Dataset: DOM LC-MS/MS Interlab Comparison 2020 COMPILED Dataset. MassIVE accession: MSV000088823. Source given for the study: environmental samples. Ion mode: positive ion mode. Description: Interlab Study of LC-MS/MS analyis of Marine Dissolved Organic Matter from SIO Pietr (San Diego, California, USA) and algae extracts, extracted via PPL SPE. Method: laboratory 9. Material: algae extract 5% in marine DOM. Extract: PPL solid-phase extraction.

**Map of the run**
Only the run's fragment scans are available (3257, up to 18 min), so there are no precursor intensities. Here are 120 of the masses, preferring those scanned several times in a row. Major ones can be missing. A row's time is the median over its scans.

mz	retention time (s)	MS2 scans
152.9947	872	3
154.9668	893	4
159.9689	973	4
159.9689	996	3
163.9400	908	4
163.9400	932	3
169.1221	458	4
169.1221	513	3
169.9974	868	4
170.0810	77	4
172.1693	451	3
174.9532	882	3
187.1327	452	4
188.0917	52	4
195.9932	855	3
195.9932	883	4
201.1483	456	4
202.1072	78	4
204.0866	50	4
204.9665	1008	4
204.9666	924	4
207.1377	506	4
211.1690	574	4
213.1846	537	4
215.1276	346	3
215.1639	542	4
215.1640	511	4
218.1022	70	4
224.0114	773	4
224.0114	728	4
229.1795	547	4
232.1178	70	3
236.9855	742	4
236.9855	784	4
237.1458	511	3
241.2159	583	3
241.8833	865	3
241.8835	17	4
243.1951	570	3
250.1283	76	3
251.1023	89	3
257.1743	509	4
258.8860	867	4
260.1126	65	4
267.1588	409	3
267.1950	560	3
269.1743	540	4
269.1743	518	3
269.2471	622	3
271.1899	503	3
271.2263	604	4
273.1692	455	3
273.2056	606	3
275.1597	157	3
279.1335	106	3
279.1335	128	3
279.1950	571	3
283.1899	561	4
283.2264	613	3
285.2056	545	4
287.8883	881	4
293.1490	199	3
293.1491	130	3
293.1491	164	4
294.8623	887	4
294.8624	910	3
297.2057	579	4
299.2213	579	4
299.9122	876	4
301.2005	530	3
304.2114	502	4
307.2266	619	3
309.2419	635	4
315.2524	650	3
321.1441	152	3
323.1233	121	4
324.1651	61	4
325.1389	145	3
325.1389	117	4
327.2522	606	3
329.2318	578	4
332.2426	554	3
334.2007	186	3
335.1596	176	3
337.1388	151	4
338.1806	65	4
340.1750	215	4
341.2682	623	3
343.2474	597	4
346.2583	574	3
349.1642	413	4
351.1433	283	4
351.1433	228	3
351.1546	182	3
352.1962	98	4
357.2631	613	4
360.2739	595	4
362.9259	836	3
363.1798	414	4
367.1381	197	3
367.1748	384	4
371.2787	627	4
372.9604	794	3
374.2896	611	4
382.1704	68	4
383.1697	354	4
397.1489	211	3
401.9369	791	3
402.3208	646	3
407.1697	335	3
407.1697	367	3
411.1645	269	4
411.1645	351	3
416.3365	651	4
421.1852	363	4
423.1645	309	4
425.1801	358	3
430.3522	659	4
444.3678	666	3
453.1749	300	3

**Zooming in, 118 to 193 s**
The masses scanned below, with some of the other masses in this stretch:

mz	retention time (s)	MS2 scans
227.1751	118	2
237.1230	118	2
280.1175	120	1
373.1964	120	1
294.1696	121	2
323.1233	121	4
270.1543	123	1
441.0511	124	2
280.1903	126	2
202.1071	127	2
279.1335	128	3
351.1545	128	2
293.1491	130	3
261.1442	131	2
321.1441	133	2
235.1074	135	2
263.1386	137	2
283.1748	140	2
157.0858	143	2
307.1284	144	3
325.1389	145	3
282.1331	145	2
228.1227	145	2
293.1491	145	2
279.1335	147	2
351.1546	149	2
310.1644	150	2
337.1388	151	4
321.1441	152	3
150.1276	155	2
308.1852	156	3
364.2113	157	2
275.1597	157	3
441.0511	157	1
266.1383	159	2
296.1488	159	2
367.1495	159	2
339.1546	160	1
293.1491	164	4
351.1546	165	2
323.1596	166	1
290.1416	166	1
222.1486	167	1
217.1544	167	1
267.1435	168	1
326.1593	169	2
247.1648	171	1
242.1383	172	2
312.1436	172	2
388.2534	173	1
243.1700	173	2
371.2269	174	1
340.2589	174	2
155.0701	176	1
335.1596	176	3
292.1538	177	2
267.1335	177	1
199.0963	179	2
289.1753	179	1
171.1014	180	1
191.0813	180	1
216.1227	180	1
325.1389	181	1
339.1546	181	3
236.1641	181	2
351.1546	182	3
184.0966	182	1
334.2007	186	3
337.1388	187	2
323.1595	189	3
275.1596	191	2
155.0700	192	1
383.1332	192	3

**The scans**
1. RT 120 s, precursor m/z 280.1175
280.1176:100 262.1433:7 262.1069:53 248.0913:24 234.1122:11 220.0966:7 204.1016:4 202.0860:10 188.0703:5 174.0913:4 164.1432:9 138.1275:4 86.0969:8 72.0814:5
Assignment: The ion is C14H18NO5+. Estimated probability 1.00.
Peaks:
72.0814 C4H10N+
86.0969 C5H12N+
164.1432 C11H18N+
174.0913 C11H12NO+
188.0703 C11H10NO2+ (C3H8O3 lost)
202.0860 C12H12NO2+ (C2H6O3 lost)
204.1016 C12H14NO2+ (C2H4O3 lost)
220.0966 C12H14NO3+ (C2H4O2 lost)
234.1122 C13H16NO3+ (CH2O2 lost)
248.0913 C13H14NO4+ (CH4O lost)
280.1176 precursor

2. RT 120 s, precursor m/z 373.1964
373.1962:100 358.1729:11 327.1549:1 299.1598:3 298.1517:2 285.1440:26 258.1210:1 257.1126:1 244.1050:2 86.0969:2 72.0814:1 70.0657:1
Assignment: C17H29N2O7+; most likely C17H28N2O7 as [M+H]+. No structure assigned.

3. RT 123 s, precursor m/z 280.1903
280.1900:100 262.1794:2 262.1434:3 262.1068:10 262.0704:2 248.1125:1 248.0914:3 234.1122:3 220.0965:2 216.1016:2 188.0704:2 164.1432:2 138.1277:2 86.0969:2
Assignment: Ion formula probably C16H26NO3+. A better scan would help confirm this.

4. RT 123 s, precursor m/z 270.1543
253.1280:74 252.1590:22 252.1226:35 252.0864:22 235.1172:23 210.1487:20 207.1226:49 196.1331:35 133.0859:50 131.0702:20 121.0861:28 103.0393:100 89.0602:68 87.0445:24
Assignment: Ion formula probably C10H24NO7+. Estimated probability 0.79.
Peaks:
87.0445 C4H7O2+
89.0602 C4H9O2+
103.0393 C4H7O3+
121.0861 C5H13O3+
131.0702 C6H11O3+
133.0859 C6H13O3+
207.1226 C9H19O5+ (CH5NO2 lost)
235.1172 C10H19O6+ (H2O + NH3 lost)
253.1280 C10H21O7+ (NH3 lost)

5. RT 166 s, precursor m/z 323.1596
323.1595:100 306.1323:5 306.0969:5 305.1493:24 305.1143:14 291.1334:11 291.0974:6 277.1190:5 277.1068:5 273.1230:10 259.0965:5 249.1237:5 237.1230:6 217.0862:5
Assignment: The ion is C16H23N2O5+. Estimated probability 0.99.
Peaks:
217.0862 C13H13O3+
237.1230 C12H17N2O3+ (C4H6O2 lost)
249.1237 C13H17N2O3+ (C3H6O2 lost)
259.0965 C15H15O4+
273.1230 C15H17N2O3+
277.1068 C15H17O5+ (CH6N2 lost)
277.1190 C14H17N2O4+ (C2H6O lost)
305.1493 C16H21N2O4+ (H2O lost)
323.1595 precursor

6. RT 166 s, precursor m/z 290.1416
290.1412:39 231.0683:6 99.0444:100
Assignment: The ion is C13H24NO4S+. Estimated probability 0.95.
Peaks:
99.0444 C5H7O2+
231.0683 C10H15O4S+ (C3H9N lost)
290.1412 precursor

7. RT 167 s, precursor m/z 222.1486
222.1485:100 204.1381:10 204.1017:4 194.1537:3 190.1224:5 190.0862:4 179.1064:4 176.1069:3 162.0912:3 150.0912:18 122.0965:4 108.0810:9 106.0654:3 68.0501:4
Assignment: The ion is C13H20NO2+. Estimated probability 1.00.
Peaks:
68.0501 C4H6N+
106.0654 C7H8N+
108.0810 C7H10N+
122.0965 C8H12N+
150.0912 C9H12NO+ (C4H8O lost)
162.0912 C10H12NO+ (C3H8O lost)
176.1069 C11H14NO+ (C2H6O lost)
179.1064 C11H15O2+ (C2H5N lost)
190.1224 C12H16NO+ (CH4O lost)
194.1537 C12H20NO+ (CO lost)
204.1381 C13H18NO+ (H2O lost)
222.1485 precursor

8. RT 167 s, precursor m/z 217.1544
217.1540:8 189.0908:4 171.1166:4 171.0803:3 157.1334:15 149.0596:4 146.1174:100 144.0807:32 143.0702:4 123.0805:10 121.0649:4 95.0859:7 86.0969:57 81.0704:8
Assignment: C10H21N2O3+; most likely C10H20N2O3 as [M+H]+. No structure assigned. Estimated probability 0.93. Class: Carboxylic acids and derivatives.
Peaks:
81.0704 C6H9+
86.0969 C5H12N+
95.0859 C7H11+
123.0805 C8H11O+
143.0702 C7H11O3+ (C3H10N2 lost)
146.1174 C7H16NO2+ (C3H5NO lost)
157.1334 C8H17N2O+ (C2H4O2 lost)
217.1540 precursor

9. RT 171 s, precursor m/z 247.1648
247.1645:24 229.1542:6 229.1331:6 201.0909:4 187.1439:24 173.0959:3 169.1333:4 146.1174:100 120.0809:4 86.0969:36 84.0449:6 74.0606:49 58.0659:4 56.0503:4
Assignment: C11H23N2O4+; most likely C11H22N2O4 as [M+H]+. No structure assigned. Estimated probability 0.97.
Ranked candidates for C11H22N2O4 [M+H]+:
COC(=O)C(CC(C)C)NC(=O)C(N)C(C)O (in silico) (0.10)
CCC(C)C(NC(=O)C(N)C(C)O)C(=O)OC (in silico) (0.03)
something else (0.87)
Peaks:
56.0503 C3H6N+
74.0606 C3H8NO+
84.0449 C4H6NO+
86.0969 C5H12N+
146.1174 C7H16NO2+
187.1439 C9H19N2O2+ (C2H4O2 lost)
229.1542 C11H21N2O3+ (H2O lost)
247.1645 precursor

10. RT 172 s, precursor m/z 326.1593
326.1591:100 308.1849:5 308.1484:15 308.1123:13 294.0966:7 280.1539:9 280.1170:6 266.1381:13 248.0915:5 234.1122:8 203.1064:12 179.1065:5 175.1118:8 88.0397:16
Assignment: The ion is C16H24NO6+. Estimated probability 0.91.
Peaks:
88.0397 C3H6NO2+
175.1118 C12H15O+
179.1065 C11H15O2+
203.1064 C13H15O2+
234.1122 C13H16NO3+ (C3H8O3 lost)
248.0915 C13H14NO4+
326.1591 precursor

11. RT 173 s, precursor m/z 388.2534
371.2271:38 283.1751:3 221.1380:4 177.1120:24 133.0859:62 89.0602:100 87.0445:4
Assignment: Best structure, with high confidence: Octaethylene glycol, OCCOCCOCCOCCOCCOCCOCCOCCO (C16H34O9, [M+NH4]+). Estimated probability 0.92.
Ranked candidates for C16H34O9 [M+NH4]+:
Octaethylene glycol, OCCOCCOCCOCCOCCOCCOCCOCCO (0.92)
something else (0.08)
Peaks:
87.0445 C4H7O2+
89.0602 C4H9O2+ (piece *CCOCCO)
133.0859 C6H13O3+ (piece *CCOCCOCCO)
177.1120 C8H17O4+ (piece *CCOCCOCCOCCO)

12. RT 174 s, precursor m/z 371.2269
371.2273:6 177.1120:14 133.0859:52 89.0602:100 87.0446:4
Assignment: Elutes with scan 11, and together they fit one molecule, C16H34O9, as [M+NH4]+ there and [M+H]+ here. Best structure, with high confidence: Octaethylene glycol, OCCOCCOCCOCCOCCOCCOCCOCCO (C16H34O9, [M+H]+). Estimated probability 0.92.
Ranked candidates for C16H34O9 [M+H]+:
Octaethylene glycol, OCCOCCOCCOCCOCCOCCOCCOCCO (0.92)
something else (0.08)
Peaks:
89.0602 C4H9O2+ (piece *CCOCCO)
133.0859 C6H13O3+ (piece *CCOCCOCCO)
177.1120 C8H17O4+ (piece *CCOCCOCCOCCO)
371.2273 precursor

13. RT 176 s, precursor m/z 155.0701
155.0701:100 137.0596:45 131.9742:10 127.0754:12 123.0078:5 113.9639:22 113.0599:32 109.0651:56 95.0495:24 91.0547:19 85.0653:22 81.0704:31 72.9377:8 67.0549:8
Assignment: The ion is C8H11O3+. Estimated probability 0.99.
Peaks:
67.0549 C5H7+ (C3H4O3 lost)
81.0704 C6H9+ (C2H2O3 lost)
85.0653 C5H9O+ (C3H2O2 lost)
91.0547 C7H7+ (CH2O2 + H2O lost)
95.0495 C6H7O+ (C2H4O2 lost)
109.0651 C7H9O+ (CH2O2 lost)
113.0599 C6H9O2+ (C2H2O lost)
127.0754 C7H11O2+ (CO lost)
137.0596 C8H9O2+ (H2O lost)
155.0701 precursor

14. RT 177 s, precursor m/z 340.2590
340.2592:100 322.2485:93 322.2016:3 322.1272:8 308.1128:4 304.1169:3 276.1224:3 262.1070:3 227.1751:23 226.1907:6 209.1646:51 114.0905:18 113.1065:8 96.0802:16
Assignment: The ion is C18H34N3O3+.

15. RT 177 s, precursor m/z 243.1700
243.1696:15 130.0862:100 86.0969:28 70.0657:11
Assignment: C12H23N2O3+; most likely C12H22N2O3 as [M+H]+. No structure assigned. Estimated probability 0.98.
Peaks:
70.0657 C4H8N+
86.0969 C5H12N+
130.0862 C6H12NO2+
243.1696 precursor

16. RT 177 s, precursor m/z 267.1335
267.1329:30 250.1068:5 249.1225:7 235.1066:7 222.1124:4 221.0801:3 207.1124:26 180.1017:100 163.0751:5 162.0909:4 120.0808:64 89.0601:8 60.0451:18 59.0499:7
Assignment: C13H19N2O4+; most likely C13H18N2O4 as [M+H]+. No structure assigned. Estimated probability 0.95. Class: Carboxylic acids and derivatives.
Ranked candidates for C13H18N2O4 [M+H]+:
COC(=O)C(Cc1ccccc1)NC(=O)C(N)CO (in silico) (0.19)
COC(=O)C(Cc1ccccc1)NC(=O)C(O)CN (0.04)
something else (0.77)
Peaks:
59.0499 C3H7O+
60.0451 C2H6NO+
89.0601 C4H9O2+
120.0808 C8H10N+
163.0751 C10H11O2+
180.1017 C10H14NO2+ (C3H5NO2 lost)
207.1124 C11H15N2O2+ (C2H4O2 lost)
222.1124 C12H16NO3+ (CH3NO lost)
267.1329 precursor

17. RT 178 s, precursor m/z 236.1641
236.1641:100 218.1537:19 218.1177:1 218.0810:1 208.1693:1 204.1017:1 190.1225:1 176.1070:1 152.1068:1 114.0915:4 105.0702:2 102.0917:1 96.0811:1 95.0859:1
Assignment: The ion is C14H22NO2+. Estimated probability 1.00.
Peaks:
96.0811 C6H10N+
102.0917 C5H12NO+
105.0702 C8H9+
114.0915 C6H12NO+
152.1068 C9H14NO+ (C5H8O lost)
190.1225 C12H16NO+ (C2H6O lost)
208.1693 C13H22NO+ (CO lost)
218.1537 C14H20NO+ (H2O lost)
236.1641 precursor

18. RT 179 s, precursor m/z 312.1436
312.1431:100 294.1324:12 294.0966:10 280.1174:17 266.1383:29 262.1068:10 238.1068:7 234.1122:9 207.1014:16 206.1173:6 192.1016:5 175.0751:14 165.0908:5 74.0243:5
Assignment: C15H22NO6+; most likely C15H21NO6 as [M+H]+. No structure assigned. Estimated probability 0.90.
Ranked candidates for C15H21NO6 [M+H]+:
Domoic acid, CC(=CC=CC(C)C(=O)O)C1CNC(C(=O)O)C1CC(=O)O (0.18)
something else (0.82)
Peaks:
74.0243 C2H4NO2+
165.0908 C10H13O2+
175.0751 C11H11O2+
192.1016 C11H14NO2+
206.1173 C12H16NO2+
207.1014 C12H15O3+
234.1122 C13H16NO3+ (C2H6O3 lost)
266.1383 C14H20NO4+ (CH2O2 lost)
312.1431 precursor

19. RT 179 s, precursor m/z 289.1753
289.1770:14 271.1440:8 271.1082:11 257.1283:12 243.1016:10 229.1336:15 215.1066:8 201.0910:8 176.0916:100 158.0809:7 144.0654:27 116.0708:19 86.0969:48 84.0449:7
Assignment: C13H25N2O5+; most likely C13H24N2O5 as [M+H]+. No structure assigned. Estimated probability 0.99.
Peaks:
84.0449 C4H6NO+
86.0969 C5H12N+
116.0708 C5H10NO2+
144.0654 C6H10NO3+
158.0809 C7H12NO3+
176.0916 C7H14NO4+
289.1770 precursor

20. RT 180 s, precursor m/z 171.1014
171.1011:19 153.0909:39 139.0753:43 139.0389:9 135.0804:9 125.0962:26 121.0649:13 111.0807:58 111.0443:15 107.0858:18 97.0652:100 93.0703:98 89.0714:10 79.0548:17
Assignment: C9H15O3+; most likely C9H14O3 as [M+H]+. No structure assigned. Estimated probability 0.80.
Peaks:
79.0548 C6H7+ (C3H8O3 lost)
93.0703 C7H9+ (C2H6O3 lost)
97.0652 C6H9O+ (C3H6O2 lost)
107.0858 C8H11+ (CH2O2 + H2O lost)
111.0443 C6H7O2+ (C3H8O lost)
111.0807 C7H11O+ (C2H4O2 lost)
121.0649 C8H9O+
125.0962 C8H13O+ (CH2O2 lost)
135.0804 C9H11O+ (2 H2O lost)
139.0753 C8H11O2+ (CH4O lost)
153.0909 C9H13O2+ (H2O lost)
171.1011 precursor

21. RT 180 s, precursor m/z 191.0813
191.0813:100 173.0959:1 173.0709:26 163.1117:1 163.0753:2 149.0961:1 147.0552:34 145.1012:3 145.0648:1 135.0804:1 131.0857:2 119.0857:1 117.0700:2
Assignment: The ion is C10H11N2O2+. Estimated probability 1.00.
Peaks:
117.0700 C9H9+ (CH2N2O2 lost)
147.0552 C8H7N2O+ (C2H4O lost)
173.0709 C10H9N2O+ (H2O lost)
191.0813 precursor

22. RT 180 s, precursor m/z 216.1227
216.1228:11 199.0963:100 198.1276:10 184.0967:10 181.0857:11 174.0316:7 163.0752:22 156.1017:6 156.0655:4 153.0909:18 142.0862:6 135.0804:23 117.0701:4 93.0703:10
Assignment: C10H18NO4+; most likely C10H14O4 as [M+NH4]+. No structure assigned. Estimated probability 0.92.
Ranked candidates for C10H14O4 [M+NH4]+:
5-[2-(5-oxooxolan-2-yl)ethyl]oxolan-2-one, O=C1CCC(CCC2CCC(=O)O2)O1 (0.05)
5-methyl-5-[(5-oxooxolan-2-yl)methyl]oxolan-2-one, CC1(CC2CCC(=O)O2)CCC(=O)O1 (0.05)
something else (0.90)
Peaks:
93.0703 C7H9+
135.0804 C9H11O+
153.0909 C9H13O2+ (CH5NO2 lost)
156.1017 C8H14NO2+ (C2H4O2 lost)
163.0752 C10H11O2+ (2 H2O + NH3 lost)
181.0857 C10H13O3+ (H2O + NH3 lost)
184.0967 C9H14NO3+ (CH4O lost)
199.0963 C10H15O4+ (NH3 lost)
216.1228 precursor

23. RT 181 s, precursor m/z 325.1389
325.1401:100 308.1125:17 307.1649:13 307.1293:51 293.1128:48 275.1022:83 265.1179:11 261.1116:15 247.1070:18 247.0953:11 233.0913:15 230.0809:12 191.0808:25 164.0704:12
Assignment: The ion is C15H21N2O6+. Estimated probability 1.00.
Peaks:
164.0704 C9H10NO2+
230.0809 C13H12NO3+
265.1179 C13H17N2O4+ (C2H4O2 lost)
275.1022 C14H15N2O4+
307.1293 C15H19N2O5+ (H2O lost)
325.1401 precursor

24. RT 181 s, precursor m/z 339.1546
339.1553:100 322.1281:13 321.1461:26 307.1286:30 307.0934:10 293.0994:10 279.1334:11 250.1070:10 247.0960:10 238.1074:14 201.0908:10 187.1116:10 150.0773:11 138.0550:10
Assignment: Ion formula probably C16H23N2O6+. Estimated probability 0.70.
Ranked candidates:
Pyriferine b, C=C1CCC(OC)C(=O)C1=C(O)C1(C)NC(=O)CCC(N)C(=O)O1 as [M+H]+ (0.38)
Pyriferine A, COC1CCC(C)(O)C(=C(O)C2(C)NC(=O)CCC(N)C(=O)O2)C1=O as [M+H-H2O]+ (0.04)
something else (0.58)
Peaks:
138.0550 C7H8NO2+
150.0773 C5H12NO4+
187.1116 C13H15O+
201.0908 C13H13O2+
238.1074 C12H16NO4+
250.1070 C13H16NO4+ (C3H7NO2 lost)
307.1286 C15H19N2O5+ (CH4O lost)
321.1461 C16H21N2O5+ (H2O lost)
339.1553 precursor

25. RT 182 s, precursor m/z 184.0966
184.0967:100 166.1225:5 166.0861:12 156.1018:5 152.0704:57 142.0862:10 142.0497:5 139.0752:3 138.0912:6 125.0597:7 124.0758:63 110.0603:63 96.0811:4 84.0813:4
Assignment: C9H14NO3+; most likely C9H13NO3 as [M+H]+. No structure assigned. Estimated probability 0.80.
Peaks:
84.0813 C5H10N+
96.0811 C6H10N+ (C3H4O3 lost)
110.0603 C6H8NO+ (C3H6O2 lost)
124.0758 C7H10NO+ (C2H4O2 lost)
125.0597 C7H9O2+ (C2H5NO lost)
138.0912 C8H12NO+ (CH2O2 lost)
139.0752 C8H11O2+ (CH3NO lost)
142.0497 C6H8NO3+ (C3H6 lost)
142.0862 C7H12NO2+ (C2H2O lost)
152.0704 C8H10NO2+ (CH4O lost)
156.1018 C8H14NO2+ (CO lost)
166.0861 C9H12NO2+ (H2O lost)
184.0967 precursor

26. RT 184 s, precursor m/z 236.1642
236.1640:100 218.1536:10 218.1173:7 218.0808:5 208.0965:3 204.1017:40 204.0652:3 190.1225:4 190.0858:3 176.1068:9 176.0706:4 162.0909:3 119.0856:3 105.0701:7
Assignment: Ion formula probably C14H22NO2+.

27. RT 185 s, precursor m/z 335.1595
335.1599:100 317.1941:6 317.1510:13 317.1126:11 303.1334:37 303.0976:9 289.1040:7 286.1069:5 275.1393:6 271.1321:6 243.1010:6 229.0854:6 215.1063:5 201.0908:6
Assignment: The ion is C17H23N2O5+.

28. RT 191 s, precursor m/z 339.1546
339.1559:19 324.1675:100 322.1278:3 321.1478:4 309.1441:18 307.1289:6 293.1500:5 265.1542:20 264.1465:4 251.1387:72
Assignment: Ion formula probably C16H23N2O6+. A better scan would help confirm this.

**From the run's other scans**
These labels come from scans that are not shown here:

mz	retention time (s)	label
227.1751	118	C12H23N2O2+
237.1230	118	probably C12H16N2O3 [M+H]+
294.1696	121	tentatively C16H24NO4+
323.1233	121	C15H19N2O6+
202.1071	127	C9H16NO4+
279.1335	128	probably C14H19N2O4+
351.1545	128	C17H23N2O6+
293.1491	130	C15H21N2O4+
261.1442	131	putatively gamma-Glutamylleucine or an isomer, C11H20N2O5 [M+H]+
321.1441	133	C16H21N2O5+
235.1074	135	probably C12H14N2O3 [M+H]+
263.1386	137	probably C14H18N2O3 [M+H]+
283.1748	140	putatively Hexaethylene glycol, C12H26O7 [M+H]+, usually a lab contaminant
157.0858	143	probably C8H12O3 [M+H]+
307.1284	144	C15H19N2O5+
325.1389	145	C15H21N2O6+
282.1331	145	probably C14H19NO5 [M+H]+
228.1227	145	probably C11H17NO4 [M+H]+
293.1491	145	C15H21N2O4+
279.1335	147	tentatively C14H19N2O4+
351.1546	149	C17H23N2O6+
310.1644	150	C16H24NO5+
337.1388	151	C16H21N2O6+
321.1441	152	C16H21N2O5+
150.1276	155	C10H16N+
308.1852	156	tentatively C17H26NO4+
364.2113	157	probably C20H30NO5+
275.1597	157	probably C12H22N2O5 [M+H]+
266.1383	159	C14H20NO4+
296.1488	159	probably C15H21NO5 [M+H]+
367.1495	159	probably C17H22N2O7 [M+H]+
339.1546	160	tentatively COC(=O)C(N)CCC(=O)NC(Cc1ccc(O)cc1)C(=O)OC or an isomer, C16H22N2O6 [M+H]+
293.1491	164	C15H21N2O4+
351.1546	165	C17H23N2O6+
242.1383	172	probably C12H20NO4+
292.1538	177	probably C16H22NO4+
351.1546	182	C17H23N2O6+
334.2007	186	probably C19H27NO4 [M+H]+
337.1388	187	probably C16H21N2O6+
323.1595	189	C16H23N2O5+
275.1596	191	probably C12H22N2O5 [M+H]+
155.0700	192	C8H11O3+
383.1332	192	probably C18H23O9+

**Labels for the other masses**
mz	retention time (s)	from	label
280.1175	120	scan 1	C14H18NO5+
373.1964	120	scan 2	probably C17H28N2O7 [M+H]+
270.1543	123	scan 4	tentatively C10H24NO7+
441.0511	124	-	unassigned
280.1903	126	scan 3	tentatively C16H26NO3+
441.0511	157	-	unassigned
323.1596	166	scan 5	C16H23N2O5+
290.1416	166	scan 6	C13H24NO4S+
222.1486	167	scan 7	C13H20NO2+
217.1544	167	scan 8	probably C10H20N2O3 [M+H]+
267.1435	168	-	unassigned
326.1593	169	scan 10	C16H24NO6+
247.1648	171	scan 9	probably C11H22N2O4 [M+H]+
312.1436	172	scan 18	probably C15H21NO6 [M+H]+
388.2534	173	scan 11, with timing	probably [M+NH4]+ of the molecule that gives 371.2269 (Octaethylene glycol), usually a lab contaminant
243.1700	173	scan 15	probably C12H22N2O3 [M+H]+
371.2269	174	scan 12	Octaethylene glycol, C16H34O9 [M+H]+, usually a lab contaminant
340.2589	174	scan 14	probably C18H34N3O3+
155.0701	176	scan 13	C8H11O3+
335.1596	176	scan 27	probably C17H23N2O5+
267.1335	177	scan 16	probably C13H18N2O4 [M+H]+
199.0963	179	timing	probably [M+H]+ of the molecule that gives 216.1227 (C10H14O4)
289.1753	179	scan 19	probably C13H24N2O5 [M+H]+
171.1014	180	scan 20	probably C9H14O3 [M+H]+
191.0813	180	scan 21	C10H11N2O2+
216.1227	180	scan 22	probably C10H14O4 [M+NH4]+
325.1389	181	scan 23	C15H21N2O6+
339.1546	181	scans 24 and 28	tentatively C16H23N2O6+
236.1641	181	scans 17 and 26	C14H22NO2+
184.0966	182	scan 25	probably C9H13NO3 [M+H]+

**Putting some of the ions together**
- At 174 s, 2 masses probably come from one molecule, Octaethylene glycol (C16H34O9), usually a lab contaminant: 371.2269 [M+H]+ and 388.2534 [M+NH4]+.
- At 180 s, 2 masses probably come from one molecule, C10H14O4: 216.1227 [M+NH4]+ and 199.0963 [M+H]+.